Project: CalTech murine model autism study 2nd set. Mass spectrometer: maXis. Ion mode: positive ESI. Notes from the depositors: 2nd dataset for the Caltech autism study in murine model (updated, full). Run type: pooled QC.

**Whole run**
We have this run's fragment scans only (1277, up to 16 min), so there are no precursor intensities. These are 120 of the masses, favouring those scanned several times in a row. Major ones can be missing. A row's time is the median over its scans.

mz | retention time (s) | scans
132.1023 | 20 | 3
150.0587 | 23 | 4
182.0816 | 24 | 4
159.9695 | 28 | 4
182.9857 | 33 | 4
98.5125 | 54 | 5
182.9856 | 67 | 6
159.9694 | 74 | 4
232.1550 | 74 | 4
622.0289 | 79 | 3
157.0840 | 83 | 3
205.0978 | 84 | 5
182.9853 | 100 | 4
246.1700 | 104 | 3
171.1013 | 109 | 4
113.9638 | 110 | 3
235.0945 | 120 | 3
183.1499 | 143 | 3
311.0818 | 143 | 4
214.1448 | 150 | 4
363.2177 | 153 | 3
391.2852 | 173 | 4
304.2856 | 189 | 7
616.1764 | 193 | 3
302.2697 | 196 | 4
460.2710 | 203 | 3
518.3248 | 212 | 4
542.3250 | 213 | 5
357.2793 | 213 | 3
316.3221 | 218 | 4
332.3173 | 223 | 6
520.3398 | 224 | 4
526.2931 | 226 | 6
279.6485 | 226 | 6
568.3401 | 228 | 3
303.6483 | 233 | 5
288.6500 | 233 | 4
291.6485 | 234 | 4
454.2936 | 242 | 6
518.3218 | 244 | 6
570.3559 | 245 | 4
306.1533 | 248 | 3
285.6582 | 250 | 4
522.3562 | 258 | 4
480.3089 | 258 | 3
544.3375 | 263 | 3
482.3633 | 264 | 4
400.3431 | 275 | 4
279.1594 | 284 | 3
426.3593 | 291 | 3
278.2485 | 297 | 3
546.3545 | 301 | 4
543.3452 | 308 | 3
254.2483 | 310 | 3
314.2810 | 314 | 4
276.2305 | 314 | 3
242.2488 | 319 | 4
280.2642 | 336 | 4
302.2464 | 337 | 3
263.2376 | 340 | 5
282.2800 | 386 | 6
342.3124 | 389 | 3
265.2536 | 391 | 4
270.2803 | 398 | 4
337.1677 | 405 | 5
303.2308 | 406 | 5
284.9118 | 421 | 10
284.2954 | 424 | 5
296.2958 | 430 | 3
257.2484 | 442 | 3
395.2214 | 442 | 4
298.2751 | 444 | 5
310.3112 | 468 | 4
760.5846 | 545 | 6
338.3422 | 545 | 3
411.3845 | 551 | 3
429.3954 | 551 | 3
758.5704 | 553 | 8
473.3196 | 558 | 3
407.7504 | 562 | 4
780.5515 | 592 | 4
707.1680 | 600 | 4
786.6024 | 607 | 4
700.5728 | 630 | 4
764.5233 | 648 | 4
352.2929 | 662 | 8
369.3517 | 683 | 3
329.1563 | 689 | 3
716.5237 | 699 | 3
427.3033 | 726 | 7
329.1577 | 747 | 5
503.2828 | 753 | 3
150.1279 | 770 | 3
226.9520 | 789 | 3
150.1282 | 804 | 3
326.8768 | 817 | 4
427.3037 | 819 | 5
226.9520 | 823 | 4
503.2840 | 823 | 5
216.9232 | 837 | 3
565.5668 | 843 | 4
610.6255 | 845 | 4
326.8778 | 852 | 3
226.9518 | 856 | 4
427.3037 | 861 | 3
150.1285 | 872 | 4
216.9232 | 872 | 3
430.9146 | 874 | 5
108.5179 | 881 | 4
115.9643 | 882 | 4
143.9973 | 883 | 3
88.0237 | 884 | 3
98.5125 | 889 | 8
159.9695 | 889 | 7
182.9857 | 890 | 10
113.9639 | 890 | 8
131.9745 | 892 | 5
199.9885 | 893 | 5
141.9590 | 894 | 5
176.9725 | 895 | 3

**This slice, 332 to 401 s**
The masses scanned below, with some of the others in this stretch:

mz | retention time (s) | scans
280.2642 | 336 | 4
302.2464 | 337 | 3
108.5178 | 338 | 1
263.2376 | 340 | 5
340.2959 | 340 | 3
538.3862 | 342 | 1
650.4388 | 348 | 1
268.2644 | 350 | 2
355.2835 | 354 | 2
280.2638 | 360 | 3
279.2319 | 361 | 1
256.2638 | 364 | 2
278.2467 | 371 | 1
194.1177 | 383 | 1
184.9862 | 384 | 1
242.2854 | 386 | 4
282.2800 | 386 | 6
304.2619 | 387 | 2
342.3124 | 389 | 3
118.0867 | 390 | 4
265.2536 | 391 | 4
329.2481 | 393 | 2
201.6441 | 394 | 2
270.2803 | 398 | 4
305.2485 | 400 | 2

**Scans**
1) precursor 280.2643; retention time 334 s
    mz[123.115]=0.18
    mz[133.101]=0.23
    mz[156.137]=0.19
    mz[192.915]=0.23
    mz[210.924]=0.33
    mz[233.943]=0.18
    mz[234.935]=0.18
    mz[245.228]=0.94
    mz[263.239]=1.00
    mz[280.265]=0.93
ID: Tentatively the lipid FA 18:2 amide (C18H33NO, [M+H]+). Some main peaks are unassigned, so the spectrum may be mixed.

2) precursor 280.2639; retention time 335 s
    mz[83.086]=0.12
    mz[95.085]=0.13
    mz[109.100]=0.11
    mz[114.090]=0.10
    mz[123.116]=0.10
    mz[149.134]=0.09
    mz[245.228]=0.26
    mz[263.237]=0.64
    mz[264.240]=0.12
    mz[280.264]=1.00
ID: Likely the lipid FA 18:2 amide (C18H33NO, [M+H]+). (p = 0.82).
Peak formulas, by exact mass:
  83.086: C6H11+
  95.085: C7H11+
  109.100: C8H13+
  123.116: C9H15+
  149.134: C11H17+
  245.228: C18H29+
  263.237: C18H31O+
  280.264: precursor

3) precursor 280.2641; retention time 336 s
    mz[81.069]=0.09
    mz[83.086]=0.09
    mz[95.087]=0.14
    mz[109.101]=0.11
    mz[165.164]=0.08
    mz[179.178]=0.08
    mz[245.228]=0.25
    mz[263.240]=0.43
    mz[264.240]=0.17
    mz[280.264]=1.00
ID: Best ion formula, uncertain: C18H34NO+. (p = 0.88).
Peak formulas, by exact mass:
  81.069: C6H9+
  83.086: C6H11+
  95.087: C7H11+
  109.101: C8H13+
  165.164: C12H21+
  245.228: C18H29+
  280.264: precursor

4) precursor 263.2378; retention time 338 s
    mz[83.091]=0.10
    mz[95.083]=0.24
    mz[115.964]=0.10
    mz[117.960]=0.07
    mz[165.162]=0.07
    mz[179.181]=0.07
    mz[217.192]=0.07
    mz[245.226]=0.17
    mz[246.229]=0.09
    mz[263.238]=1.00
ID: Comes out with scan 2, and the two masses fit one molecule, C18H33NO, as [M+H]+ there and [M+H-NH3]+ here. That would make the ion C18H31O+.

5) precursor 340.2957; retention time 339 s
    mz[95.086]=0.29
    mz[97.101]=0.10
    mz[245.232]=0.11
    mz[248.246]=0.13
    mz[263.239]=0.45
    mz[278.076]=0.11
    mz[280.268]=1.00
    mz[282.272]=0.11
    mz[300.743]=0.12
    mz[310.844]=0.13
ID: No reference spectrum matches. Formula: undetermined.

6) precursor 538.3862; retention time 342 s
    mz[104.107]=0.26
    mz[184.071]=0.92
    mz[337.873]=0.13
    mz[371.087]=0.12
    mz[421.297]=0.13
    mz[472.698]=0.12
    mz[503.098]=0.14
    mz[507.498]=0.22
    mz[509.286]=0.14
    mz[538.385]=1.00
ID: C27H57NO7P+; most likely C27H56NO7P as [M+H]+. No structure assigned.

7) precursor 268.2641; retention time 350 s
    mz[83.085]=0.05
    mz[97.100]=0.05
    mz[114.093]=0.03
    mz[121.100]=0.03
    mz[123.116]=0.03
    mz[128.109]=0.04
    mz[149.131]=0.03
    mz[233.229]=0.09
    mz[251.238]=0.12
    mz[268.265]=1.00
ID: Tentatively the lipid FA 17:1 amide (C17H33NO, [M+H]+). (p = 0.65).
Peak formulas, by exact mass:
  83.085: C6H11+
  97.100: C7H13+
  123.116: C9H15+
  251.238: C17H31O+
  268.265: precursor

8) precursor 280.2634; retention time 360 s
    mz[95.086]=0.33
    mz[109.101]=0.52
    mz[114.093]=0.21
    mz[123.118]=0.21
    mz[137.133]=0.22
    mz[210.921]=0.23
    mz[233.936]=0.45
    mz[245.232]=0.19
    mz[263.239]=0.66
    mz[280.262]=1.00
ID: Tentatively the lipid FA 18:2 amide (C18H33NO, [M+H]+).

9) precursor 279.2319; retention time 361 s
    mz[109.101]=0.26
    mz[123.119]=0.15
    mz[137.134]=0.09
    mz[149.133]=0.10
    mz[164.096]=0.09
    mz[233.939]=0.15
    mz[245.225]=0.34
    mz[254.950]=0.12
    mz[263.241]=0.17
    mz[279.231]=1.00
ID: Ion formula C18H31O2+; adduct and structure open.

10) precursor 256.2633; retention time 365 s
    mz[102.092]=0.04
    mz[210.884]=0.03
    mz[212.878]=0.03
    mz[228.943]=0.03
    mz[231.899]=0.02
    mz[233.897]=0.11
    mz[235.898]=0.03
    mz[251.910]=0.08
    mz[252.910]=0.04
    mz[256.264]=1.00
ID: Ion formula C16H34NO+; adduct and structure open. A better scan would help confirm this.

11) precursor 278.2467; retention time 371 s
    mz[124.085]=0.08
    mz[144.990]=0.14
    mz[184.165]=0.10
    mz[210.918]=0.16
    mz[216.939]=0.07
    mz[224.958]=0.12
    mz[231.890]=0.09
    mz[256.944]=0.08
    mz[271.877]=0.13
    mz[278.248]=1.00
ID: Best ion formula, uncertain: C16H33NNaO+. This ion alone may not settle the call.

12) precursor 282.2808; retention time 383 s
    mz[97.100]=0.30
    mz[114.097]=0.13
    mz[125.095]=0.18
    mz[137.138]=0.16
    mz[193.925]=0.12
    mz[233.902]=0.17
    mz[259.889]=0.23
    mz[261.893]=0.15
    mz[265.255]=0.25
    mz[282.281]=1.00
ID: Best ion formula, uncertain: C18H36NO+.

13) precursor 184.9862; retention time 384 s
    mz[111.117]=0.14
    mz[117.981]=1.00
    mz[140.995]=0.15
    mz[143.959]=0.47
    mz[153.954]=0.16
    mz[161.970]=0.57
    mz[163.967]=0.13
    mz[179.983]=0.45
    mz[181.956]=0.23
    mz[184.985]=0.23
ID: Reads as inorganic or metal-containing ion. (p = 0.80)

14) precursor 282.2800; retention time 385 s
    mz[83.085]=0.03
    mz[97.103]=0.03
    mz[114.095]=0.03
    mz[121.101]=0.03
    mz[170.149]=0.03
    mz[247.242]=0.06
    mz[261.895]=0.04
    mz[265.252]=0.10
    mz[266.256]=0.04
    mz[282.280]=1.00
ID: Tentatively the lipid FA 18:1 amide (C18H35NO, [M+H]+). (p = 0.65).
Peak formulas, by exact mass:
  83.085: C6H11+
  97.103: C7H13+
  121.101: C9H13+
  247.242: C18H31+
  265.252: C18H33O+
  282.280: precursor

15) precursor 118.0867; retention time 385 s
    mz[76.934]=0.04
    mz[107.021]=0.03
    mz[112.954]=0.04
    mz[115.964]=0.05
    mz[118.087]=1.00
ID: Best ion formula, uncertain: C5H12NO2+.

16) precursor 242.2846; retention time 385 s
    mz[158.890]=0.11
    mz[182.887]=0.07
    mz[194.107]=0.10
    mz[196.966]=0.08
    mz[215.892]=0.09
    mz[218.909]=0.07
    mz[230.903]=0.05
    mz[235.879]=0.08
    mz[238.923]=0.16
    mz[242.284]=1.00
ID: Ion formula C16H36N+; adduct and structure open.

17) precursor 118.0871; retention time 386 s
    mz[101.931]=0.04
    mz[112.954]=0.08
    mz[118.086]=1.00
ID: Best ion formula, uncertain: C5H12NO2+. A better scan would help confirm this.

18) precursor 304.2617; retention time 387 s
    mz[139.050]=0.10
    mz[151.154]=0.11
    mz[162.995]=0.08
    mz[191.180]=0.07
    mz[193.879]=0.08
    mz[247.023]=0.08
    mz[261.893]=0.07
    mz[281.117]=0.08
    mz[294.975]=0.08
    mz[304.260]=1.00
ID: Appears at about the same time as scan 14, and the two masses fit one molecule, C18H35NO, as [M+H]+ there and [M+Na]+ here. That would make the ion C18H35NNaO+.

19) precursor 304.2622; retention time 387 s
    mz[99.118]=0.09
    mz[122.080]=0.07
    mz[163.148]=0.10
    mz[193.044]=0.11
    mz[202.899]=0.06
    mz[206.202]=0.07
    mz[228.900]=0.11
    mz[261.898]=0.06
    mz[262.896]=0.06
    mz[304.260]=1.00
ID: Comes out with scan 14, and the two masses fit one molecule, C18H35NO, as [M+H]+ there and [M+Na]+ here. The ion is then C18H35NNaO+.

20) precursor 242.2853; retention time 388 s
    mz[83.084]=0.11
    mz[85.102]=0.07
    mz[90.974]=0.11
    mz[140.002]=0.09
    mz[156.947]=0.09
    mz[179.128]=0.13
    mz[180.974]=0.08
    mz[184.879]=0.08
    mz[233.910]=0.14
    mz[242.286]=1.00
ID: Best ion formula, uncertain: C16H36N+. A better scan would help confirm this.

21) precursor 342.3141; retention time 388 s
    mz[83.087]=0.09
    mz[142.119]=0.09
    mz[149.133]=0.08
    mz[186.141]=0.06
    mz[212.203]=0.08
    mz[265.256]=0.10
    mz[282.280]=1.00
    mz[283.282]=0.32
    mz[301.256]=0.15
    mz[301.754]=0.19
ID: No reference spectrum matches. Formula: undetermined.

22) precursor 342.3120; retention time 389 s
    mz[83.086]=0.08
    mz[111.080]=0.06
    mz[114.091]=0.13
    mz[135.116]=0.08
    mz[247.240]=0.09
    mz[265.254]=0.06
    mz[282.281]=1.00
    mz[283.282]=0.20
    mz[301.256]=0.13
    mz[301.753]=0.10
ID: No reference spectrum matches. Tentative formulas, best first: C19H40N3O2+ 0.15.

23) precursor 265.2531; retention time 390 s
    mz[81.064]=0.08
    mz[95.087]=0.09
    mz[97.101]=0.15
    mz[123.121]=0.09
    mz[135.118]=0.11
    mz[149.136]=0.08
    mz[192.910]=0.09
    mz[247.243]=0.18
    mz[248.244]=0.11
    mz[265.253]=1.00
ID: Ion formula C18H33O+; adduct and structure open.

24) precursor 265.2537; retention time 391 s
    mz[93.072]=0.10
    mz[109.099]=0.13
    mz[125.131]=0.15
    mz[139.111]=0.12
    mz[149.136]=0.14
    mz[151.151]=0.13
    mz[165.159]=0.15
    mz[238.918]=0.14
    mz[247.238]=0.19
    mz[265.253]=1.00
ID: Ion formula C18H33O+; adduct and structure open.

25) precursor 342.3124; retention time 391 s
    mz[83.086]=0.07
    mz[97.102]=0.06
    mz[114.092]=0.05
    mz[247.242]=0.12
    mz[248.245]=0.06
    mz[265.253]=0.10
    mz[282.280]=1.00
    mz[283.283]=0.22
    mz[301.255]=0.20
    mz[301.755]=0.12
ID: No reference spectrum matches. Tentative formulas, best first: C19H40N3O2+ 0.15.

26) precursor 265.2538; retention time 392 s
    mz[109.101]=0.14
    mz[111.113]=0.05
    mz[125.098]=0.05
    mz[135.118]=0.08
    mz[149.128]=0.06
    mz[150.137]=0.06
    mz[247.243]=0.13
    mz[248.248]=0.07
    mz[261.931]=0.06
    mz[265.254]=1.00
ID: Ion formula C18H33O+; adduct and structure open.

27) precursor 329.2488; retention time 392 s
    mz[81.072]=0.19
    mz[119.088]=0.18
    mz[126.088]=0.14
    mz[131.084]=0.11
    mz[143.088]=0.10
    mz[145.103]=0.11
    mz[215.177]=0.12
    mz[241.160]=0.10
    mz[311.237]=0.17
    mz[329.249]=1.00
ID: Ion formula C22H33O2+; adduct and structure open.

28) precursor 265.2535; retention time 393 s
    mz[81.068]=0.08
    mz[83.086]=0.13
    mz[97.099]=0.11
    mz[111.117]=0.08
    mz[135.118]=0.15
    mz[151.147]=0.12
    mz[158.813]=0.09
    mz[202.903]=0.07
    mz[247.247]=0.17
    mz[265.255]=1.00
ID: Ion formula C18H33O+; adduct and structure open.

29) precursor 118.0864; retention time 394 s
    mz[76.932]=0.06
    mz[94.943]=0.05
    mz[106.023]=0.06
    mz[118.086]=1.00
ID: Best ion formula, uncertain: C5H12NO2+.

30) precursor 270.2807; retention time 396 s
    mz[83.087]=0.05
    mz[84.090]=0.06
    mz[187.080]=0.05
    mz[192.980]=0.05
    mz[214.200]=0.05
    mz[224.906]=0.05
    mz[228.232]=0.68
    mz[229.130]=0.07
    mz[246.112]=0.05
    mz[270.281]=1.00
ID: Best ion formula, uncertain: C17H36NO+. (p = 0.61).
Chance of each structure for C17H35NO [M+H]+:
  N-(propan-2-yl)tetradecanamide, CCCCCCCCCCCCCC(=O)NC(C)C (0.10)
  12-methyl-N-propan-2-yltridecanamide, CC(C)CCCCCCCCCCC(=O)NC(C)C (0.04)
  none of these (0.86)
Peak formulas, by exact mass:
  83.087: C6H11+
  228.232: C14H30NO+
  270.281: precursor

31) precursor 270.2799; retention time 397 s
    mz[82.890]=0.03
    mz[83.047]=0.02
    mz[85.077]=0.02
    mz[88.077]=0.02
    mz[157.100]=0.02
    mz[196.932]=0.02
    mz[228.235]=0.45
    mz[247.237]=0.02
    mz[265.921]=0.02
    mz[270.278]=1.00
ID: Ion formula C17H36NO+; adduct and structure open. A better scan would help confirm this.

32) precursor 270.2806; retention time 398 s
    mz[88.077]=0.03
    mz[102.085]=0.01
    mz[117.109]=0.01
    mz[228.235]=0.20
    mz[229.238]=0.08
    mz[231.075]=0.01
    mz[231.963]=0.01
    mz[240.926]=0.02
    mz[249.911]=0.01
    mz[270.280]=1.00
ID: Ion formula C17H36NO+; adduct and structure open. A better scan would help confirm this.

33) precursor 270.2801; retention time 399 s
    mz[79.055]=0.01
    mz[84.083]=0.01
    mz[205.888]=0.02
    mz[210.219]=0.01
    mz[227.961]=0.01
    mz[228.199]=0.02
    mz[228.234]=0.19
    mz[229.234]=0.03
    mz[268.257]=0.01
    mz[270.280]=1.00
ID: C17H36NO+; most likely C17H35NO as [M+H]+. No structure assigned. (p = 0.83).
Peak formulas, by exact mass:
  79.055: C6H7+
  228.234: C14H30NO+
  270.280: precursor

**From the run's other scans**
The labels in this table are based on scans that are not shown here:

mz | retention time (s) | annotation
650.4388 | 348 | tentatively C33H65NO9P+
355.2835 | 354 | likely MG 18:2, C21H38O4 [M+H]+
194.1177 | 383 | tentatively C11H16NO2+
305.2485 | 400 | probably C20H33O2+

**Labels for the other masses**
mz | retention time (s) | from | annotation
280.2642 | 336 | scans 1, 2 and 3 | likely FA 18:2 amide, C18H33NO [M+H]+
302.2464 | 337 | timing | probably [M+Na]+ of the molecule that gives 280.2642 (likely FA 18:2 amide)
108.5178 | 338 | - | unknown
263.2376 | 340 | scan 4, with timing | probably [M+H-NH3]+ of the molecule that gives 280.2642 (likely FA 18:2 amide)
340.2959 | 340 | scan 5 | unknown
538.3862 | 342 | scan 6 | probably C27H56NO7P [M+H]+
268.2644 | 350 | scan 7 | tentatively FA 17:1 amide, C17H33NO [M+H]+, usually a lab contaminant
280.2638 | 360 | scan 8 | tentatively FA 18:2 amide, C18H33NO [M+H]+
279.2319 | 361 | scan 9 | probably C18H31O2+
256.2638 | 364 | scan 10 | probably C16H34NO+
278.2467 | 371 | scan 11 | tentatively C16H33NNaO+
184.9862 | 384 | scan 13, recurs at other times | probably an inorganic or metal-containing ion (perhaps background, or a peak's tail)
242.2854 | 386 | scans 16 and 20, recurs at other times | probably C16H36N+ (perhaps background, or a peak's tail)
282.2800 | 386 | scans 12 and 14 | tentatively FA 18:1 amide, C18H35NO [M+H]+, usually a lab contaminant
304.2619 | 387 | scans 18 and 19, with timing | probably [M+Na]+ of the molecule that gives 282.2800 (tentatively FA 18:1 amide), usually a lab contaminant
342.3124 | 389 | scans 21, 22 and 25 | unknown
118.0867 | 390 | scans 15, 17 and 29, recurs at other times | tentatively C5H12NO2+ (perhaps background, or a peak's tail)
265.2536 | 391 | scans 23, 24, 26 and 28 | probably C18H33O+
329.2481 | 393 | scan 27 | probably C22H33O2+
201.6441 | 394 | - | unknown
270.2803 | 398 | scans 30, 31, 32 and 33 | probably C17H35NO [M+H]+

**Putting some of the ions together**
- At 336 s, 3 masses probably come from one molecule, likely FA 18:2 amide (C18H33NO): 280.2642 [M+H]+, 302.2464 [M+Na]+ and 263.2376 [M+H-NH3]+.
- At 386 s, 2 masses probably come from one molecule, tentatively FA 18:1 amide (C18H35NO), usually a lab contaminant: 282.2800 [M+H]+ and 304.2619 [M+Na]+.